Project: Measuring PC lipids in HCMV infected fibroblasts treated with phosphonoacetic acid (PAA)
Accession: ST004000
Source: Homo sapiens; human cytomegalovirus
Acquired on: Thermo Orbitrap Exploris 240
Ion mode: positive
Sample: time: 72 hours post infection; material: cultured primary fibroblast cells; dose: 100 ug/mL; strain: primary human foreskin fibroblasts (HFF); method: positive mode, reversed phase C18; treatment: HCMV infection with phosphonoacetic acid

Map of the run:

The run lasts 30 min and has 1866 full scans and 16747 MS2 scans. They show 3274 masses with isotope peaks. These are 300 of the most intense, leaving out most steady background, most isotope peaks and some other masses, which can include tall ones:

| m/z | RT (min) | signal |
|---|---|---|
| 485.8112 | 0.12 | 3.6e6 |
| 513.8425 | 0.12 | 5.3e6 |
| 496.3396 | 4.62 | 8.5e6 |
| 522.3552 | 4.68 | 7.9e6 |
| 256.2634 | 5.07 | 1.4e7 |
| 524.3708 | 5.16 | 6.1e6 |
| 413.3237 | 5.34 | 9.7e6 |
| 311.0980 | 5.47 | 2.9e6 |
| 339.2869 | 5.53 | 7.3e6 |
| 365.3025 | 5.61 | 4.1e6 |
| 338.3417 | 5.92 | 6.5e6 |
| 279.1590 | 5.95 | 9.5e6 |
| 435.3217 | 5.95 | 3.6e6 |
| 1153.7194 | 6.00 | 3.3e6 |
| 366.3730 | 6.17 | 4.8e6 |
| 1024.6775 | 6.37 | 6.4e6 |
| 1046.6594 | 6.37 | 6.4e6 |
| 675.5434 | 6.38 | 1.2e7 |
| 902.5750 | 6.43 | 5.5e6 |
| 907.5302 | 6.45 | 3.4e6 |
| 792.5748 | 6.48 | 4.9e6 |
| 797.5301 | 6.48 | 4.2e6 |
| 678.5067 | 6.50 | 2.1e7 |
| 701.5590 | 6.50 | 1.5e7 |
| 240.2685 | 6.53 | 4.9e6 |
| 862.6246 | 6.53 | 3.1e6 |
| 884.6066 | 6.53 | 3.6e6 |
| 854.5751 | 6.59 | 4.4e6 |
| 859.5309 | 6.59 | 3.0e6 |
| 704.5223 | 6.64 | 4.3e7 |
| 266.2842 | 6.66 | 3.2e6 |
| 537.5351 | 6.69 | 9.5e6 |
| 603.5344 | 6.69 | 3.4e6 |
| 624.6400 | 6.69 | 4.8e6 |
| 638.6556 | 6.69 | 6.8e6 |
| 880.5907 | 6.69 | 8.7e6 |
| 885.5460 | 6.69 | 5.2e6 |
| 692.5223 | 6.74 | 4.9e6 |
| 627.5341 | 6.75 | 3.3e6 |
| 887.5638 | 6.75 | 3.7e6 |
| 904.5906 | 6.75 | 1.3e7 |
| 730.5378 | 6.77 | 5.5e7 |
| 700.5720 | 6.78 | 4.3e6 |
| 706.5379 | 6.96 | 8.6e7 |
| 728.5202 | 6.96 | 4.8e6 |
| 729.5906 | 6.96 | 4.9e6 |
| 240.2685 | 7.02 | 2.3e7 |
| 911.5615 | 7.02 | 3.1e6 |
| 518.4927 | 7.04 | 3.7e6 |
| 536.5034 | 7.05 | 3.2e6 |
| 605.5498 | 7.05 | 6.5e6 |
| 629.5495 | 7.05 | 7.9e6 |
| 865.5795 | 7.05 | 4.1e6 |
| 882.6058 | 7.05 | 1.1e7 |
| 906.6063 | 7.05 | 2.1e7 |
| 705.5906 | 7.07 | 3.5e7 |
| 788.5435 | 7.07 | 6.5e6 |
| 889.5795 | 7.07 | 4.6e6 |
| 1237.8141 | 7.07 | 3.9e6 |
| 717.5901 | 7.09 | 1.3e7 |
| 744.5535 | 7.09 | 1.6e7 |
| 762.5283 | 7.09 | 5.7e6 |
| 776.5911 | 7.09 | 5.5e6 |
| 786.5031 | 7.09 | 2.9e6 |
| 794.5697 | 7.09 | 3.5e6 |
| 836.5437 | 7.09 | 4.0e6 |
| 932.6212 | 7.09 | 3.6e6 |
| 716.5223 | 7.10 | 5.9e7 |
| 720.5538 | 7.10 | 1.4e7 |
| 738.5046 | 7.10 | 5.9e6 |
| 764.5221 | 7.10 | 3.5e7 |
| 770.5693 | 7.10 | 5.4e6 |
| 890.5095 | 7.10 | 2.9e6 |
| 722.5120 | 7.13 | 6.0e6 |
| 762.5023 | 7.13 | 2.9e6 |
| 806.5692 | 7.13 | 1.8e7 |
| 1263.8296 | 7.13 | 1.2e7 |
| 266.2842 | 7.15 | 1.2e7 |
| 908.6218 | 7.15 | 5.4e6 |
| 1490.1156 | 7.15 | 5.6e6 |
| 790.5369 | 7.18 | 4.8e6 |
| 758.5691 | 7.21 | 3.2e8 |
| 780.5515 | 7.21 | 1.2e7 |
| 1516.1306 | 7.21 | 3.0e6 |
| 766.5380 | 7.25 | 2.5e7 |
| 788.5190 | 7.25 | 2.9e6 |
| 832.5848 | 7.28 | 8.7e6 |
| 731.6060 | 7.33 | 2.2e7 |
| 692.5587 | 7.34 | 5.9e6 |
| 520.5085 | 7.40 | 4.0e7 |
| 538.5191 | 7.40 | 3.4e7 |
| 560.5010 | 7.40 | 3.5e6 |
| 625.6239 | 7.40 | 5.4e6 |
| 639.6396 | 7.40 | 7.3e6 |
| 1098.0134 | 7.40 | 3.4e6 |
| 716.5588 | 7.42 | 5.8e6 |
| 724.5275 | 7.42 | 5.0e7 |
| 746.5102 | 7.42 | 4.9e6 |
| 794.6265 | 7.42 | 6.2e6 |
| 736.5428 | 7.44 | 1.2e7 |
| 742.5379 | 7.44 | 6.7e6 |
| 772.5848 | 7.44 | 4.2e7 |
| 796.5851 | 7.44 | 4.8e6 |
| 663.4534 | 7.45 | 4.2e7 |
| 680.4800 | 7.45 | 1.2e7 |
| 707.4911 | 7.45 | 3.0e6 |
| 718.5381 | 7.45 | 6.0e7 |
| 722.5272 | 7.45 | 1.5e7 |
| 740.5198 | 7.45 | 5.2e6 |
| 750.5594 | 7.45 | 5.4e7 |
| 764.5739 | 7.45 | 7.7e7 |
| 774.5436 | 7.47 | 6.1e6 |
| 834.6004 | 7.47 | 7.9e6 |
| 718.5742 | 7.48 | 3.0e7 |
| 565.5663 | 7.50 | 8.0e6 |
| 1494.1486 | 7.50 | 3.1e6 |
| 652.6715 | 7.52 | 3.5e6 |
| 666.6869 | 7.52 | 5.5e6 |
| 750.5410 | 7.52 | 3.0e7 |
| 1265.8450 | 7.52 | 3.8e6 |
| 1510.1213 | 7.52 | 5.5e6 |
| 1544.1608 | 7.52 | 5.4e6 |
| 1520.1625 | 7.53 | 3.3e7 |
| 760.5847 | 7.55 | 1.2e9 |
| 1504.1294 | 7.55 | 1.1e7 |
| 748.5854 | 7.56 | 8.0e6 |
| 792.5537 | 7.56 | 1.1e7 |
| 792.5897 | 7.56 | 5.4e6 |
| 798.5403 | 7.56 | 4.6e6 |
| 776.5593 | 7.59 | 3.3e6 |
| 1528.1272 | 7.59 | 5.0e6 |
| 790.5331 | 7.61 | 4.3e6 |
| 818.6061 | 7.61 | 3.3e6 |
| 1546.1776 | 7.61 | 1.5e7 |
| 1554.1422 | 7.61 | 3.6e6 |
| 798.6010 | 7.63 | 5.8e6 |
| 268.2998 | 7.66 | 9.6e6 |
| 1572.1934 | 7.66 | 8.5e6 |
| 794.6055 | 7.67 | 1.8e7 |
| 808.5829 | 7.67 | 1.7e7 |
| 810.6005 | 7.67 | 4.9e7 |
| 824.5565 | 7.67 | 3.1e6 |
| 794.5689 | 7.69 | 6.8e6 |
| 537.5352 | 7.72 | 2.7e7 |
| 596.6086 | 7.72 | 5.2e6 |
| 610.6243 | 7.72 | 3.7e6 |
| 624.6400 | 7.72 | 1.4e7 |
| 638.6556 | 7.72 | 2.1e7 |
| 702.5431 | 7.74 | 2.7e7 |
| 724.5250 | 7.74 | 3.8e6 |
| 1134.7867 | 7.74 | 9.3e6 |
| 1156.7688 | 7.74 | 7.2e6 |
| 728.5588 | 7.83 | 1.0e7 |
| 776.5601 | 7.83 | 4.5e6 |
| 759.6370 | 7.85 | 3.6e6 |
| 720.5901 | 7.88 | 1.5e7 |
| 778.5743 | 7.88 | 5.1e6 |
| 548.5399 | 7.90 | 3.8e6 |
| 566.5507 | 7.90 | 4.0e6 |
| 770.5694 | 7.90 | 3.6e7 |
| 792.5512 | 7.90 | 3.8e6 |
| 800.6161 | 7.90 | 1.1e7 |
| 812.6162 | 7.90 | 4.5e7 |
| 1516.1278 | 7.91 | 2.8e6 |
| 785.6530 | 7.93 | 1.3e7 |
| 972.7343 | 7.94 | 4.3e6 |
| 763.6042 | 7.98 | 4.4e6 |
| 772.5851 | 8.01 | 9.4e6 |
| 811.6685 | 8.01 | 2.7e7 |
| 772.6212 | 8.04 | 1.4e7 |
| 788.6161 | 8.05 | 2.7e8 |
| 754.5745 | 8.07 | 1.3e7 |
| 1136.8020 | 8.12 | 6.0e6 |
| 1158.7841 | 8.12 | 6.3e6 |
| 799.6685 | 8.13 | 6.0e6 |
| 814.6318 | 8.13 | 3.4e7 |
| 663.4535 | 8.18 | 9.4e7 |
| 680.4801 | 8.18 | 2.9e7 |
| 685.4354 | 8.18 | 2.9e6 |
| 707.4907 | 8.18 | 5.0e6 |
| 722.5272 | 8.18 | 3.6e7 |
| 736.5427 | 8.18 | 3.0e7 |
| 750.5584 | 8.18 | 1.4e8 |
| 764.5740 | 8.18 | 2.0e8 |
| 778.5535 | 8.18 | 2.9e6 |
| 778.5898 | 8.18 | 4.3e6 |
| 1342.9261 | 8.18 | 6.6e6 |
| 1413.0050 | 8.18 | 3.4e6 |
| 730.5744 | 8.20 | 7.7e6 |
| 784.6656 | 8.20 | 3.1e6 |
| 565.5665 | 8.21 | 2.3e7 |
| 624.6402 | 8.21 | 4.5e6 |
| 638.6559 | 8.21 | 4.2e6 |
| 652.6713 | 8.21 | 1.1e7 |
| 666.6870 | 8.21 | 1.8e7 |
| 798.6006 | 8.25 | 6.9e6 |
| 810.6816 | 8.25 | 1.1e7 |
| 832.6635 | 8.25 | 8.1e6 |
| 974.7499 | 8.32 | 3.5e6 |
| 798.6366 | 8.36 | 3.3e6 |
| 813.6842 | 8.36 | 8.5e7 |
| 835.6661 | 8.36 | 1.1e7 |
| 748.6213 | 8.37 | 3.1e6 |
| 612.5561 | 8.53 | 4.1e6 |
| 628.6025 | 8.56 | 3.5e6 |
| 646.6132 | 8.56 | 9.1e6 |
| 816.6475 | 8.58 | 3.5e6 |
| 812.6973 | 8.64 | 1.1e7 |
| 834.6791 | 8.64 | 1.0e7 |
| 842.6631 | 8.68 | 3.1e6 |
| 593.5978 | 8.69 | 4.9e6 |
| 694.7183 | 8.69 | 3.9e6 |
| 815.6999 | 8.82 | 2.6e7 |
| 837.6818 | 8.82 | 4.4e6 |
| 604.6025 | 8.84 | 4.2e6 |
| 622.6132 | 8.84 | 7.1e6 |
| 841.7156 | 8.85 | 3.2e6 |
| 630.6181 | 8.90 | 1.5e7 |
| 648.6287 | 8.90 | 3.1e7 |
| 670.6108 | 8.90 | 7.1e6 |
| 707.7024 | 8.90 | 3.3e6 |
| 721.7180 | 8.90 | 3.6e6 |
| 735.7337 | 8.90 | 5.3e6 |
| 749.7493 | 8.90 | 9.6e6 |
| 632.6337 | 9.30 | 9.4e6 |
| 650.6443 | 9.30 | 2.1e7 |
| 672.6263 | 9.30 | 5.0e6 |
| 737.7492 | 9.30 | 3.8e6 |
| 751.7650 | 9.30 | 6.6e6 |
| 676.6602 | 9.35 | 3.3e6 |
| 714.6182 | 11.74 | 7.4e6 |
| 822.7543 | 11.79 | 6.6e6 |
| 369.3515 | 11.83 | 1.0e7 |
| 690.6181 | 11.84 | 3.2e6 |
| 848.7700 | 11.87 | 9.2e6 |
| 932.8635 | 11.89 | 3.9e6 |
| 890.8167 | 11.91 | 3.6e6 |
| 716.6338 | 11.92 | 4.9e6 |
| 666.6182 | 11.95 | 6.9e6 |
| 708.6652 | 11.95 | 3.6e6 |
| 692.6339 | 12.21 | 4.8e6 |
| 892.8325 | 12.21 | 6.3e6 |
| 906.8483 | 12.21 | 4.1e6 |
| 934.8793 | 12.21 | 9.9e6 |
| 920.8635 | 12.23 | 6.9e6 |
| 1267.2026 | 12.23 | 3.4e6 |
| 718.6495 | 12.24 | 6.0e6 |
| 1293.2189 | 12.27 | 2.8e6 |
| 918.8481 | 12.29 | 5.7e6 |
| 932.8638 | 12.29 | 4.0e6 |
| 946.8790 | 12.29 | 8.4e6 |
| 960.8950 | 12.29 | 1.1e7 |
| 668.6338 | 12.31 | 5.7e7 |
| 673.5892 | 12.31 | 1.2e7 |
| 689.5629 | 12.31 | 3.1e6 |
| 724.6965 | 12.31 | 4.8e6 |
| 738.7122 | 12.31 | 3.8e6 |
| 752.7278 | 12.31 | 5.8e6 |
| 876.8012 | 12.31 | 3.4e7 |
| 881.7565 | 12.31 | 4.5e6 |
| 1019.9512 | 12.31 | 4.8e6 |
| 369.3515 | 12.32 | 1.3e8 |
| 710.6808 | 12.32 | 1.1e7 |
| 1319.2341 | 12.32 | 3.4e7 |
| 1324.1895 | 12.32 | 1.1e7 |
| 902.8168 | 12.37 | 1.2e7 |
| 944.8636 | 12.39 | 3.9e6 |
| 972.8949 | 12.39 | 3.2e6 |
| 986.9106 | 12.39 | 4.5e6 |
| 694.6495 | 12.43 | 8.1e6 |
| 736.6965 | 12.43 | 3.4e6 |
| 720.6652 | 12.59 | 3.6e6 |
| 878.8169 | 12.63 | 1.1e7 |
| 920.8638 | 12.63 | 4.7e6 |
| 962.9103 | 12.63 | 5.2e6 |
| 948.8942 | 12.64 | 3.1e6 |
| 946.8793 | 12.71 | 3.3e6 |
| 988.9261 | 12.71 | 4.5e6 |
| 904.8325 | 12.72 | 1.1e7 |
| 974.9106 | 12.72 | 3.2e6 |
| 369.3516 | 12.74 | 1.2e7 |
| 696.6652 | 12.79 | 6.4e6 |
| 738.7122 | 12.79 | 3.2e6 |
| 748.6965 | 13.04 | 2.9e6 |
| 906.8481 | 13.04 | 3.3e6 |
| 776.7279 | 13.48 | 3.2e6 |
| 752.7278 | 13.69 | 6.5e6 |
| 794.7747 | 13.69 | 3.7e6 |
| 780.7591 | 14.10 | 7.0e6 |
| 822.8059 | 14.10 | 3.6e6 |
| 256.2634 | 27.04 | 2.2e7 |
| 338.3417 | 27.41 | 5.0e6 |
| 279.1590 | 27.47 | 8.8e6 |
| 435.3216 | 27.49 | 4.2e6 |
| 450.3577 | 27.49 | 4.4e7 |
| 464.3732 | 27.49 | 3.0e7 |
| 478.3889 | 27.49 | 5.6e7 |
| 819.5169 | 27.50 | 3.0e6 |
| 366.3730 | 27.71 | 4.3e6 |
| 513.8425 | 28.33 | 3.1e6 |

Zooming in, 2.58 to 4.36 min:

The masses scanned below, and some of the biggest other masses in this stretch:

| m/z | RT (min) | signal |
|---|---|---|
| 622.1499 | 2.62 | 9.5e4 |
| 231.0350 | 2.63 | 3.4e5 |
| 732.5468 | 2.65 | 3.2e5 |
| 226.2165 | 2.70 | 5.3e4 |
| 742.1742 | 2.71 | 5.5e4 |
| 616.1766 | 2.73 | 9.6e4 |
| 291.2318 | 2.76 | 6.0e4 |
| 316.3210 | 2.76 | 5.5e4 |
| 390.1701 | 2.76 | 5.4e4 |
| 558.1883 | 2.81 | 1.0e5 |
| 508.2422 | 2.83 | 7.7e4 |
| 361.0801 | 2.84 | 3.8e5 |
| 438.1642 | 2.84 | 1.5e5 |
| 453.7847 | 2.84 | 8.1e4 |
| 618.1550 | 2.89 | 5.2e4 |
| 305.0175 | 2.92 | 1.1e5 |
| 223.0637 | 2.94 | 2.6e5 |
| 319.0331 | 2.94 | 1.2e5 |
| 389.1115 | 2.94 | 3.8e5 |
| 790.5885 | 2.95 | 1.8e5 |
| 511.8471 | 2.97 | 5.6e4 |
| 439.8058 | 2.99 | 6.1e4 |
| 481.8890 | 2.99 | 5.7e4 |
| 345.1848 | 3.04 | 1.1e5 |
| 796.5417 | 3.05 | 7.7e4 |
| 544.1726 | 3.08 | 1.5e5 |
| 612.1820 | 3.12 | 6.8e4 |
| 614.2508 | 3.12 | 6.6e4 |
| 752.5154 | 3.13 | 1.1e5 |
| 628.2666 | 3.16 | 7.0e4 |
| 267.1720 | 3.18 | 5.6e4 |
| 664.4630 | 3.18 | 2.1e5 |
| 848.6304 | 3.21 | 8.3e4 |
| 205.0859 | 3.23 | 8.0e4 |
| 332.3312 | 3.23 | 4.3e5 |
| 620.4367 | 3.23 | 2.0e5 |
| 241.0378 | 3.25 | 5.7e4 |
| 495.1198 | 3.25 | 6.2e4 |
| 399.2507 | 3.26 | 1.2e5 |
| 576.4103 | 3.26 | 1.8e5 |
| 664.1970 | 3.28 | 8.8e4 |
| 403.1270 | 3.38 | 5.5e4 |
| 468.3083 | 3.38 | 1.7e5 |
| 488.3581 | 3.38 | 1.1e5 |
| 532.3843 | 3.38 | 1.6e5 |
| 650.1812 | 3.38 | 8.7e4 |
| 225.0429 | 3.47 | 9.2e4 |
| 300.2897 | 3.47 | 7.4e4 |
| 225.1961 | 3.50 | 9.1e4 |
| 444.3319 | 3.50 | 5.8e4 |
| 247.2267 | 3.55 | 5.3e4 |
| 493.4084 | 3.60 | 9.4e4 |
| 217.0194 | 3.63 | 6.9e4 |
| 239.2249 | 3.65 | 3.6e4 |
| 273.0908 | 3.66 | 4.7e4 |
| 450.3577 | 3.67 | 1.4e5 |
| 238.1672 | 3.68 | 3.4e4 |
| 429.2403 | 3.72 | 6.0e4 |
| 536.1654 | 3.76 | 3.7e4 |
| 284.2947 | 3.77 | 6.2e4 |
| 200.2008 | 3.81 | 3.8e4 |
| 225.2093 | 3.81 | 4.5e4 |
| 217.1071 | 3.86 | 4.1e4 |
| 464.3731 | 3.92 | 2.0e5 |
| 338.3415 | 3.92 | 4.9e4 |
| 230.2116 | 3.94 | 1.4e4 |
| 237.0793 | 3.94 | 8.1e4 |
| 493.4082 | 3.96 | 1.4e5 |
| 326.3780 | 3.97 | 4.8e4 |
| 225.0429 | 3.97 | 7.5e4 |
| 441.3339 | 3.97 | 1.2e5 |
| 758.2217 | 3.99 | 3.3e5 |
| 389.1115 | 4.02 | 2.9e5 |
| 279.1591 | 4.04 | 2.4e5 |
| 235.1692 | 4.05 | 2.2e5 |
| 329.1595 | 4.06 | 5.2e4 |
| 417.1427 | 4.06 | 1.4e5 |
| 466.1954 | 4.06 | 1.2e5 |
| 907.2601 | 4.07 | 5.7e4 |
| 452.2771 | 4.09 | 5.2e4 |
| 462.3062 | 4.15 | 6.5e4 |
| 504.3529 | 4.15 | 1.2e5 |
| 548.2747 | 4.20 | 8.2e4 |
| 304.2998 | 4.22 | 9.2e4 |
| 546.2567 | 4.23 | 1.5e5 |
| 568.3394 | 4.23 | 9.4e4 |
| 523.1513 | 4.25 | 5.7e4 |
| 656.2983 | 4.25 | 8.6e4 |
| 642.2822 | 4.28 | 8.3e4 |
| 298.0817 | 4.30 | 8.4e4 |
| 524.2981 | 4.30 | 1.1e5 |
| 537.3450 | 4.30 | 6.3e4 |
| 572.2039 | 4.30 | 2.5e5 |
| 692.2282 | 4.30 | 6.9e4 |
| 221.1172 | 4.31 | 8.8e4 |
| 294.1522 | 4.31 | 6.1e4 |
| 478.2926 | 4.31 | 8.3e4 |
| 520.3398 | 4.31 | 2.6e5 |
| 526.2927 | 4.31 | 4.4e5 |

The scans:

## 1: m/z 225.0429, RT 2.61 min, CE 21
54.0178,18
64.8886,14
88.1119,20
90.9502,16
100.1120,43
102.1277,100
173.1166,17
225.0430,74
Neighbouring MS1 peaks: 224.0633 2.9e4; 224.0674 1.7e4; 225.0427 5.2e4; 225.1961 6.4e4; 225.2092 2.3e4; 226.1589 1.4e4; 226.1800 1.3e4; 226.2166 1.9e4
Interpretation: Formula: undetermined. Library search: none. The spectrum may be mixed.

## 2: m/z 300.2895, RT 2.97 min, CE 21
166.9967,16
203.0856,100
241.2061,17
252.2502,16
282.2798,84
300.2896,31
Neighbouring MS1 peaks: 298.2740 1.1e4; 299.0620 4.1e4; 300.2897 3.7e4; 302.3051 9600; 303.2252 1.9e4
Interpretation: Ion C18H38NO2+, likely [M+H]+ of C18H37NO2; structure open. Much of the strong signal is not assigned to this ion.

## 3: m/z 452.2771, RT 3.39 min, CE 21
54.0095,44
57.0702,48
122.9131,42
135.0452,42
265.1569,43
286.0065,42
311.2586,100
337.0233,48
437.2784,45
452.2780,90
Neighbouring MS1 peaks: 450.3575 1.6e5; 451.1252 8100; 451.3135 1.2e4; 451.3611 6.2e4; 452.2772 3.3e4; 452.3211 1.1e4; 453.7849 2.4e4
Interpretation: LPE 16:1, C21H42NO7P, [M+H]+; lysophosphatidylethanolamine by its class-specific fragments.
Fragment ions:
m/z 452.2780 precursor
m/z 311.2586 C19H35O3+
m/z 265.1569 C12H26O4P+
m/z 57.0702 C4H9+

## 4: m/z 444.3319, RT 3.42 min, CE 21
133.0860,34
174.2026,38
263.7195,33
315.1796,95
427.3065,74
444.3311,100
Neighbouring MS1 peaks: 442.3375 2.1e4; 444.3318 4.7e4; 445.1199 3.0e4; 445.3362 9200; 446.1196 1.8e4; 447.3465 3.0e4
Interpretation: The ion is C24H46NO6+.
Fragment ions:
m/z 444.3311 precursor
m/z 427.3065 C24H43O6+ (NH3 lost)
m/z 315.1796 C16H27O6+

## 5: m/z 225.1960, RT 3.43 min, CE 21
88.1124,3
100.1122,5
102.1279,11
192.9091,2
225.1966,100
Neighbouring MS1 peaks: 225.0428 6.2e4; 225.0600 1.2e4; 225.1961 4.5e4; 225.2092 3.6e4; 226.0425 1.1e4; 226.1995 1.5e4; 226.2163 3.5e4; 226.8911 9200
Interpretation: C13H24N2O, seen as [M+H]+; assigned to Dicyclohexylurea, O=C(NC1CCCCC1)NC1CCCCC1. Likely class: Organic carbonic acids and derivatives.
Fragment ions:
m/z 225.1966 precursor
m/z 102.1279 C6H16N+
m/z 100.1122 C6H14N+ (*NC1CCCCC1)
m/z 88.1124 C5H14N+
Possible structures for C13H24N2O [M+H]+ (probability):
Dicyclohexylurea, O=C(NC1CCCCC1)NC1CCCCC1: 91%
none of these: 9%

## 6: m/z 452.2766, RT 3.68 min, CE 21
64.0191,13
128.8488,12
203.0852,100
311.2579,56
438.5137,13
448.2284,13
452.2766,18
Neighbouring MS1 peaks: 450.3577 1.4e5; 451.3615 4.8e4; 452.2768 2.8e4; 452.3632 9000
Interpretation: Lipid: LPE 16:1 (C21H42NO7P, [M+H]+).
Fragment ions:
m/z 452.2766 precursor
m/z 311.2579 C19H35O3+
m/z 203.0852 C16H11+
m/z 64.0191 C4H2N+

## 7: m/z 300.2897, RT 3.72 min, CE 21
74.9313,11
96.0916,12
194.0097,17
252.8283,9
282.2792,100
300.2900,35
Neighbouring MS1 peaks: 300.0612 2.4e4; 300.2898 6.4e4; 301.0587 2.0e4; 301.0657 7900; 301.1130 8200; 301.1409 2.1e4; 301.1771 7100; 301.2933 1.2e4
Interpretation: The ion is C18H38NO2+.
Fragment ions:
m/z 300.2900 precursor
m/z 282.2792 C18H36NO+ (H2O lost)

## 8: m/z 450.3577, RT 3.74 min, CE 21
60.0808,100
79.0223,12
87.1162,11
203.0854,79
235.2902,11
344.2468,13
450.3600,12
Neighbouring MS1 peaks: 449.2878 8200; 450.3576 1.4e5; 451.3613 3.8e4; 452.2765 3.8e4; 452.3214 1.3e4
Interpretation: Best ion formula, uncertain: C27H48NO4+.

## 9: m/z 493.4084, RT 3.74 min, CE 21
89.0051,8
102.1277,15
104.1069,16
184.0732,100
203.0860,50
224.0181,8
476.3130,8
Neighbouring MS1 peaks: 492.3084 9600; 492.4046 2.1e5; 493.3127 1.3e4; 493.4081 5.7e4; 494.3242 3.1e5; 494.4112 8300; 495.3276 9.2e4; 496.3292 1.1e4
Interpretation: Formula: undetermined. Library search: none.

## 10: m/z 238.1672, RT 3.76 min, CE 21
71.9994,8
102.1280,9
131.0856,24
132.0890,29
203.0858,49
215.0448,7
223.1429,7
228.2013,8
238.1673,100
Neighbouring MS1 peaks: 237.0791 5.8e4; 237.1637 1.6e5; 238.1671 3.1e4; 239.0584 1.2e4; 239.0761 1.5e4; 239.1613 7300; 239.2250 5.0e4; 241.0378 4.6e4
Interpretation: The ion is C18H21+. What was isolated is the M+1 isotope of that ion.

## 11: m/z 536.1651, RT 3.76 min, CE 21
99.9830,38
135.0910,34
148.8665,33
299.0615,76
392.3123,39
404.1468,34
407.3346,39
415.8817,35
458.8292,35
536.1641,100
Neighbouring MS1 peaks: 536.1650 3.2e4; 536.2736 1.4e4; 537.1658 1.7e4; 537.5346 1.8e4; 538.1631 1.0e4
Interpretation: Likely siloxane background ion. A better scan would help confirm this.

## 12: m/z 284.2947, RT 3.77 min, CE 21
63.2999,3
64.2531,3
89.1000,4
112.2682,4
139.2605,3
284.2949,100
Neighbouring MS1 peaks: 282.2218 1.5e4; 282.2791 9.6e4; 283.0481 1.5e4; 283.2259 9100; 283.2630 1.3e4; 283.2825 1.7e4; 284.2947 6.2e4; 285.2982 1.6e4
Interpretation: The ion is C18H38NO+. A better scan would help confirm this.

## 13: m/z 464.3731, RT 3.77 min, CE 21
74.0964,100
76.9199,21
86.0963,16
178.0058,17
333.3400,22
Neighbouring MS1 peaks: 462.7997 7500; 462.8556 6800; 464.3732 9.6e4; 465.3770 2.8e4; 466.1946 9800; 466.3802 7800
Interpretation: Best ion formula, uncertain: C28H50NO4+.
Fragment ions:
m/z 86.0963 C5H12N+
m/z 74.0964 C4H12N+

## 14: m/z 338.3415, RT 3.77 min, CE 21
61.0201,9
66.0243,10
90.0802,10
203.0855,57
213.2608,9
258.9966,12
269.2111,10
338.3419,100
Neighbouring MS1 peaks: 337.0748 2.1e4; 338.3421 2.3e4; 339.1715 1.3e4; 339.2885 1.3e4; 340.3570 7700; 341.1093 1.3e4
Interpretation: Best ion formula, uncertain: C22H44NO+. A better scan would help confirm this.

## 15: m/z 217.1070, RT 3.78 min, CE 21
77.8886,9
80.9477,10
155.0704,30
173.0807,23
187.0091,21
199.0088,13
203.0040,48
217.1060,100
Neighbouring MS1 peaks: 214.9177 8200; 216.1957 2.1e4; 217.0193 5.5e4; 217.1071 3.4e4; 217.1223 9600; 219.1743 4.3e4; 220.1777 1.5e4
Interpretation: Formula: undetermined. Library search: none. The spectrum may be mixed.

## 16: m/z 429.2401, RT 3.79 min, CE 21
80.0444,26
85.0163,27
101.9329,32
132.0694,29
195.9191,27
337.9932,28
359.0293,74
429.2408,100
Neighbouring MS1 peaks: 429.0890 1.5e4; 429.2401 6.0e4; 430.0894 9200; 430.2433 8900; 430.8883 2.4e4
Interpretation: Likely siloxane background ion. A better scan would help confirm this.

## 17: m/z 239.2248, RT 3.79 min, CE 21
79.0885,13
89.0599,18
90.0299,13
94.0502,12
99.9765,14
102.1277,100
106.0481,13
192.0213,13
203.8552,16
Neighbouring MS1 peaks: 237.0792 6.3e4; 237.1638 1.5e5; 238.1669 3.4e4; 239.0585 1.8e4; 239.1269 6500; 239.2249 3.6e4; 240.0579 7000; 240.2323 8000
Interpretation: Formula: undetermined. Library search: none.

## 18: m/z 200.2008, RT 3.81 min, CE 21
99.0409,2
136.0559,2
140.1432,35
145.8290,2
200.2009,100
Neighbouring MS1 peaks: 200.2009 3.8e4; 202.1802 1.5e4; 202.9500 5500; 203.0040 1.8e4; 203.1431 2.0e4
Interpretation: Ion C12H26NO+, likely [M+H]+ of C12H25NO; structure open.
Fragment ions:
m/z 200.2009 precursor
m/z 140.1432 C9H18N+ (C3H8O lost)

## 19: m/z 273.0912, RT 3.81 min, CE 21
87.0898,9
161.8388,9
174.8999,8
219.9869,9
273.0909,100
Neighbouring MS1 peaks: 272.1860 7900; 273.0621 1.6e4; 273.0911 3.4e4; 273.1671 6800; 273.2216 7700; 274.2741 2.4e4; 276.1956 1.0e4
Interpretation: Best ion formula, uncertain: C19H13O2+. A better scan would help confirm this.

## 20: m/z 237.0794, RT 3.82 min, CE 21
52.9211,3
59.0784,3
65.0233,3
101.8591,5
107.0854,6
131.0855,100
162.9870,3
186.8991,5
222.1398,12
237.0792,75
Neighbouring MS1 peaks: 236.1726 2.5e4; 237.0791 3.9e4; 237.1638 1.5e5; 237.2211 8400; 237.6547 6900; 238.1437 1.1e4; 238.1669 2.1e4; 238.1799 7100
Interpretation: Formula: undetermined. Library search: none. The spectrum may be mixed.

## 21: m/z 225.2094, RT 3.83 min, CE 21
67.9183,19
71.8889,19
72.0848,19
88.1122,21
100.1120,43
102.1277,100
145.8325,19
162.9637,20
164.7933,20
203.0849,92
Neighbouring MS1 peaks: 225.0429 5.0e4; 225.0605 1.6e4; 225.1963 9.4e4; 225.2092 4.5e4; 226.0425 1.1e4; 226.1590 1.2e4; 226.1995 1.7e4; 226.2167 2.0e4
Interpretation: Formula: undetermined. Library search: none. The spectrum may be mixed.

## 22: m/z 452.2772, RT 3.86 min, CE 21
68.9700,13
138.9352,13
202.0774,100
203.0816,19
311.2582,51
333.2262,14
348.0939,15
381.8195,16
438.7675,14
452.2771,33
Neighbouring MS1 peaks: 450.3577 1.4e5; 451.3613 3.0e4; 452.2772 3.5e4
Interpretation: lysophosphatidylethanolamine; LPE 16:1; C21H42NO7P; [M+H]+.
Fragment ions:
m/z 452.2771 precursor
m/z 311.2582 C19H35O3+

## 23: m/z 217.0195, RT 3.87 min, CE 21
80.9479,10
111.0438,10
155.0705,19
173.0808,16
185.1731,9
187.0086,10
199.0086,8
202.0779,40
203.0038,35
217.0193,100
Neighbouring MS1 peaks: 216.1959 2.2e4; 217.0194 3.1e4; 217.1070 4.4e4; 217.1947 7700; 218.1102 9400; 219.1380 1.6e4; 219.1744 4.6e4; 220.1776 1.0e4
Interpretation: Formula: undetermined. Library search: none. The spectrum may be mixed.

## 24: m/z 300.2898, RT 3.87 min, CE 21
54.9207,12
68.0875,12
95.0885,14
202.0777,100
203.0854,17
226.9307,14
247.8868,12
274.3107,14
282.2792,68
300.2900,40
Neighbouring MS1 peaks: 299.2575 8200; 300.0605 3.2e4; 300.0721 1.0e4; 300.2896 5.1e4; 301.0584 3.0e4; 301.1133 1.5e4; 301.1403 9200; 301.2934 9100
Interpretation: Best ion formula, uncertain: C18H38NO2+. Much of the strong signal is not assigned to this ion.

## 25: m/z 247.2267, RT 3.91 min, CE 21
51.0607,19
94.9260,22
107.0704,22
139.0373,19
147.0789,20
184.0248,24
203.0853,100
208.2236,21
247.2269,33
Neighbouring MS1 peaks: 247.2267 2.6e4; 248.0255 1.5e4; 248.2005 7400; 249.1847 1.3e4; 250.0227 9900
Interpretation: The ion is C14H31O3+. A better scan would help confirm this. Much of the strong signal is not assigned to this ion.

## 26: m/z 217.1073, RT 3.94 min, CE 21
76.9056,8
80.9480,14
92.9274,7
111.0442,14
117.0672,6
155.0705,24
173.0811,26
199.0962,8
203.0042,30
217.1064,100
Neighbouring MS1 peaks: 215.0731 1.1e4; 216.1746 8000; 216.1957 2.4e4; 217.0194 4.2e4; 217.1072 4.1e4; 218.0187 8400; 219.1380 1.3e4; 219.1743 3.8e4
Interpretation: Best ion formula, uncertain: C10H17O5+. A better scan would help confirm this. The spectrum may be mixed.
Fragment ions:
m/z 217.1064 precursor
m/z 199.0962 C10H15O4+ (H2O lost)
m/z 173.0811 C8H13O4+ (C2H4O lost)
m/z 155.0705 C8H11O3+ (C2H6O2 lost)
m/z 111.0442 C6H7O2+
Possible structures for C10H16O5 [M+H]+ (probability):
Lactone G (AA-DEG), O=C1CCCCC(=O)OCCOCCO1: 10%
none of these: 90%

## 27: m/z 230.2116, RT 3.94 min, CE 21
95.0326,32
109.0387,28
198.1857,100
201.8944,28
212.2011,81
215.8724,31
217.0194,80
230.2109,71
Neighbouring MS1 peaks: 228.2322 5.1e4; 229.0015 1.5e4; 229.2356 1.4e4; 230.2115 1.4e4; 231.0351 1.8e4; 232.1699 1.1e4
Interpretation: Best ion formula, uncertain: C13H28NO2+.

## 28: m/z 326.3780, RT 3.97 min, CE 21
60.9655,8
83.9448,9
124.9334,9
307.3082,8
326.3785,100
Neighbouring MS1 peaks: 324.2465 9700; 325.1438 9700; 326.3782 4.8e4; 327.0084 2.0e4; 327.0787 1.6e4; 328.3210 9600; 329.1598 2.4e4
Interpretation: Best ion formula, uncertain: C22H48N+.

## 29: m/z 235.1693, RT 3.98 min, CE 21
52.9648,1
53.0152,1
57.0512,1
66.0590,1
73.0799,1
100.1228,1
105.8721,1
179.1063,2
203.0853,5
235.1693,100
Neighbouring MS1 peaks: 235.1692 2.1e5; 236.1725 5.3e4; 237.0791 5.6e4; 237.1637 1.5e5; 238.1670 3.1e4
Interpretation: Best ion formula, uncertain: C15H23O2+. A better scan would help confirm this.

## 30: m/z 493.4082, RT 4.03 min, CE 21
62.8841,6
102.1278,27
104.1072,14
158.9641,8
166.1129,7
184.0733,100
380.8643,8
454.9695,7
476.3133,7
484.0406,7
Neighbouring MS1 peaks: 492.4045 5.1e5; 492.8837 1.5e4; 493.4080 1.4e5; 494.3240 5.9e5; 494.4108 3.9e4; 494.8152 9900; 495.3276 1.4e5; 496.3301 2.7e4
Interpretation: Formula: undetermined. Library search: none.

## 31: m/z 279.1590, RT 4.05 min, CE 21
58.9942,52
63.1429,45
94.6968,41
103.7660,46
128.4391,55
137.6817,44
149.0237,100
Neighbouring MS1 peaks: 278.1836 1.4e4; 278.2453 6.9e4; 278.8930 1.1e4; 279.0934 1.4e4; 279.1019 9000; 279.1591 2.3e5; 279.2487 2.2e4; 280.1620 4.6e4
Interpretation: The ion is C16H23O4+. A better scan would help confirm this. Much of the strong signal is not assigned to this ion.

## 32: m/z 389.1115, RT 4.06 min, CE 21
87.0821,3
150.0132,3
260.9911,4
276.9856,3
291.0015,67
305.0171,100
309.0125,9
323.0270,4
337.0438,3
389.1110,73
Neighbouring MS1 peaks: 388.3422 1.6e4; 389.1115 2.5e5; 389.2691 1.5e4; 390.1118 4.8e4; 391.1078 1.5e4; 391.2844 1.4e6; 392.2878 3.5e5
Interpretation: Likely metal adduct ion.

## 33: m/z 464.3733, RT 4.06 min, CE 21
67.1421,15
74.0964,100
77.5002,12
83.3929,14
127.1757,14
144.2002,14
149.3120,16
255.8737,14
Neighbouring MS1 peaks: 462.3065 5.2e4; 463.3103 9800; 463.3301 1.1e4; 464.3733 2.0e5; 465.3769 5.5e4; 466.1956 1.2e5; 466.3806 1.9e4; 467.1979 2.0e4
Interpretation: Best ion formula, uncertain: C28H50NO4+. A better scan would help confirm this.
Fragment ions:
m/z 74.0964 C4H12N+

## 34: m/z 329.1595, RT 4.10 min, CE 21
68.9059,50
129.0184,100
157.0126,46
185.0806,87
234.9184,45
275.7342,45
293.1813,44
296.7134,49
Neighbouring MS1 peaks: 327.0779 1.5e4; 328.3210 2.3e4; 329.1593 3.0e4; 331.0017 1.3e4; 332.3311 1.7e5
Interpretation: Best ion formula, uncertain: C16H25O7+.

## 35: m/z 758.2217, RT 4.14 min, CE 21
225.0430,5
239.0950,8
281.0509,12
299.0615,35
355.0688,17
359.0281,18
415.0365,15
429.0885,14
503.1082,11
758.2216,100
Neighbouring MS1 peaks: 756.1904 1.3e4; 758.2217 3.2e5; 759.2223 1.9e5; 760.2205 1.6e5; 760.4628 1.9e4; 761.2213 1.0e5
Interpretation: Formula: undetermined. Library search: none.

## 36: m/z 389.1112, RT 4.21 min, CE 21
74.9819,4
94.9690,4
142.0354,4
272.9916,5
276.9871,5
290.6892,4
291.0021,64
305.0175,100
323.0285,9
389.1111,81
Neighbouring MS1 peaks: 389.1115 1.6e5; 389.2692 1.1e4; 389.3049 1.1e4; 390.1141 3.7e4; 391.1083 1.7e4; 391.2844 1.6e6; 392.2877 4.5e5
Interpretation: Likely metal adduct ion.

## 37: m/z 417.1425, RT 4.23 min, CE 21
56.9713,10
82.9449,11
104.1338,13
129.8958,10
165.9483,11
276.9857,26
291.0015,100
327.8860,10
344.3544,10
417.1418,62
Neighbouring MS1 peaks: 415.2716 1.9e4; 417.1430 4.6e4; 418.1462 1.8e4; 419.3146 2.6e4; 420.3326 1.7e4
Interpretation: Candidate ion formulas, none certain: C17H26N2O8P+ 0.09. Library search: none.

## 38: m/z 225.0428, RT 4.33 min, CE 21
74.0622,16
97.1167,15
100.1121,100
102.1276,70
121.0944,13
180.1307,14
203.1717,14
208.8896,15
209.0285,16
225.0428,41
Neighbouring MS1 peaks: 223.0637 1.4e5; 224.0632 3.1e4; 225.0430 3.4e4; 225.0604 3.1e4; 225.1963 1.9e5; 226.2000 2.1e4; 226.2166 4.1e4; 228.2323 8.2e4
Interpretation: Formula: undetermined. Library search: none. The spectrum may be mixed.

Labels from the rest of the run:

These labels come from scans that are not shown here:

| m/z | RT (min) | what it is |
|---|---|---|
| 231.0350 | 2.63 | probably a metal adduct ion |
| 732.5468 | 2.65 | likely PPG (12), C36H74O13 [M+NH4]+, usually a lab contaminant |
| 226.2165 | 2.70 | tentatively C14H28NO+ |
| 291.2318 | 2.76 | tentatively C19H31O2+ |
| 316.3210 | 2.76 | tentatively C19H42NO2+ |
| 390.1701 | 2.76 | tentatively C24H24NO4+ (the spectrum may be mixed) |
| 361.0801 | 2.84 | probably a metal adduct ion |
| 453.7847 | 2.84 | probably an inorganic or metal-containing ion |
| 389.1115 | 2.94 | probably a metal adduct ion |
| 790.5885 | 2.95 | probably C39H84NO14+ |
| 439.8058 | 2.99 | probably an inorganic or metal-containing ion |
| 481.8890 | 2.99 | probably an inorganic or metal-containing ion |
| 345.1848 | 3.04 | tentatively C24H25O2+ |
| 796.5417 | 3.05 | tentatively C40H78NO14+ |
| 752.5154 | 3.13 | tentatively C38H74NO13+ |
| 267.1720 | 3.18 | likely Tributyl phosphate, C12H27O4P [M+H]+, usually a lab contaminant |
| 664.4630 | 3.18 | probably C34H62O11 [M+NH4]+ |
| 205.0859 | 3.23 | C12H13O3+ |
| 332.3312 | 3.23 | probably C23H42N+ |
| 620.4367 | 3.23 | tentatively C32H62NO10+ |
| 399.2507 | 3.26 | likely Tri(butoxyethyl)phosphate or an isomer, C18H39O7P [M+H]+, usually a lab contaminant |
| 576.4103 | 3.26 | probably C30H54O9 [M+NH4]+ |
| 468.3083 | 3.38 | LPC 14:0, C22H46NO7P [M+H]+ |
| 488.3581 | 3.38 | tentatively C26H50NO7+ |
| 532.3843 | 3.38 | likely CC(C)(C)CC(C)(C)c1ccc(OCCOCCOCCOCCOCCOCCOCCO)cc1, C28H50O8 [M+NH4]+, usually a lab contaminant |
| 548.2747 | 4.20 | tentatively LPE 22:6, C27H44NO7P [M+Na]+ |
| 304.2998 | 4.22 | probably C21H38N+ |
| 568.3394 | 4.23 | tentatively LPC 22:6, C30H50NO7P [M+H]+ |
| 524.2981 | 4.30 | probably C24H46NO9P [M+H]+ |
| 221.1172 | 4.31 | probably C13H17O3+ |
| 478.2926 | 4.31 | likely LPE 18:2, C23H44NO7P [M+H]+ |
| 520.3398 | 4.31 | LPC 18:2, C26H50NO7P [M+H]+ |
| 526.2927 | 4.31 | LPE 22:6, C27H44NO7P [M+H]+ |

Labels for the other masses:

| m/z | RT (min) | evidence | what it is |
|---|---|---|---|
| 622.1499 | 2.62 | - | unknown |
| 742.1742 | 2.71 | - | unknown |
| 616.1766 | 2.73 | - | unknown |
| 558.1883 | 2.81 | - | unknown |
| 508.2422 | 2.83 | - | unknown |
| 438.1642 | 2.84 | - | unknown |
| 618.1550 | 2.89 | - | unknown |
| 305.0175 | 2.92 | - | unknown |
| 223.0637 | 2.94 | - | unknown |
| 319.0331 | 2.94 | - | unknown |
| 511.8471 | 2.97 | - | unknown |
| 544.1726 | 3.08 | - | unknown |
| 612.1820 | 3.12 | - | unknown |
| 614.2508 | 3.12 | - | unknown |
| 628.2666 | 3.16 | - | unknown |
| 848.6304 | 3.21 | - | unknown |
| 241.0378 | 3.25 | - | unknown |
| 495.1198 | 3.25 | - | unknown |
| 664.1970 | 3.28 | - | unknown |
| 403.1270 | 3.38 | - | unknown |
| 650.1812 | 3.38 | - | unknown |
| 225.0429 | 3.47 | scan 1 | unknown |
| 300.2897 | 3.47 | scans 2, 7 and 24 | probably C18H37NO2 [M+H]+ (the spectrum may be mixed) |
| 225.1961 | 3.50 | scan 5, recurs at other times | Dicyclohexylurea, C13H24N2O [M+H]+, usually a lab contaminant (perhaps background, or a peak's tail) |
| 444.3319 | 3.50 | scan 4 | C24H46NO6+ |
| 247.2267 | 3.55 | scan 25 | probably C14H31O3+ (the spectrum may be mixed) |
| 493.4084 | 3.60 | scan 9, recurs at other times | unknown (perhaps background, or a peak's tail) |
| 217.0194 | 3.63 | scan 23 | unknown |
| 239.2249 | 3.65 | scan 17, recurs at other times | unknown (perhaps background, or a peak's tail) |
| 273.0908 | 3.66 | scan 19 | tentatively C19H13O2+ |
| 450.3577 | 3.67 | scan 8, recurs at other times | tentatively C27H48NO4+ (perhaps background, or a peak's tail) |
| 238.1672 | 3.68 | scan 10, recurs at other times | perhaps an isotope peak of C18H21+ (perhaps background, or a peak's tail) |
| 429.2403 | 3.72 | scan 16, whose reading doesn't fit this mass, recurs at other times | unknown (perhaps background, or a peak's tail) |
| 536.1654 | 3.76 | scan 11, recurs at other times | probably a siloxane background ion (perhaps background, or a peak's tail) |
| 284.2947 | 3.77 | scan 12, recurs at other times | probably C18H38NO+ (perhaps background, or a peak's tail) |
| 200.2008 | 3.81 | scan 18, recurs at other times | probably C12H25NO [M+H]+ (perhaps background, or a peak's tail) |
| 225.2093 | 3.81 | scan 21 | unknown |
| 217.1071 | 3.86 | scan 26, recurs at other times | tentatively C10H17O5+ (the spectrum may be mixed) (perhaps background, or a peak's tail) |
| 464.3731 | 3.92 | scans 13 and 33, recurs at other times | tentatively C28H50NO4+ (perhaps background, or a peak's tail) |
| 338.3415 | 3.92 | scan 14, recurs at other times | tentatively C22H44NO+ (perhaps background, or a peak's tail) |
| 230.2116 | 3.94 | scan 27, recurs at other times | tentatively C13H28NO2+ (perhaps background, or a peak's tail) |
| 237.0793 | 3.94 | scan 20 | unknown |
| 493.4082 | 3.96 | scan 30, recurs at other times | unknown (perhaps background, or a peak's tail) |
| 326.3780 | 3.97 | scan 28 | tentatively C22H48N+ |
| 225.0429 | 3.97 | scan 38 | unknown |
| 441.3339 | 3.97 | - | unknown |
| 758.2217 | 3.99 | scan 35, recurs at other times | unknown (perhaps background, or a peak's tail) |
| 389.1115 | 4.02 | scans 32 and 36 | probably a metal adduct ion |
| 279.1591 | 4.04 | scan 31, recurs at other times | probably C16H23O4+ (the spectrum may be mixed) (perhaps background, or a peak's tail) |
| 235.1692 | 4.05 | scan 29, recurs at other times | tentatively C15H23O2+ (perhaps background, or a peak's tail) |
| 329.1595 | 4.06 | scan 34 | tentatively C16H25O7+ |
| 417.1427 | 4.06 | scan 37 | unknown |
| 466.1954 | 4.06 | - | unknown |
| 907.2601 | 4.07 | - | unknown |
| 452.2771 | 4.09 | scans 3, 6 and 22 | LPE 16:1, C21H42NO7P [M+H]+ |
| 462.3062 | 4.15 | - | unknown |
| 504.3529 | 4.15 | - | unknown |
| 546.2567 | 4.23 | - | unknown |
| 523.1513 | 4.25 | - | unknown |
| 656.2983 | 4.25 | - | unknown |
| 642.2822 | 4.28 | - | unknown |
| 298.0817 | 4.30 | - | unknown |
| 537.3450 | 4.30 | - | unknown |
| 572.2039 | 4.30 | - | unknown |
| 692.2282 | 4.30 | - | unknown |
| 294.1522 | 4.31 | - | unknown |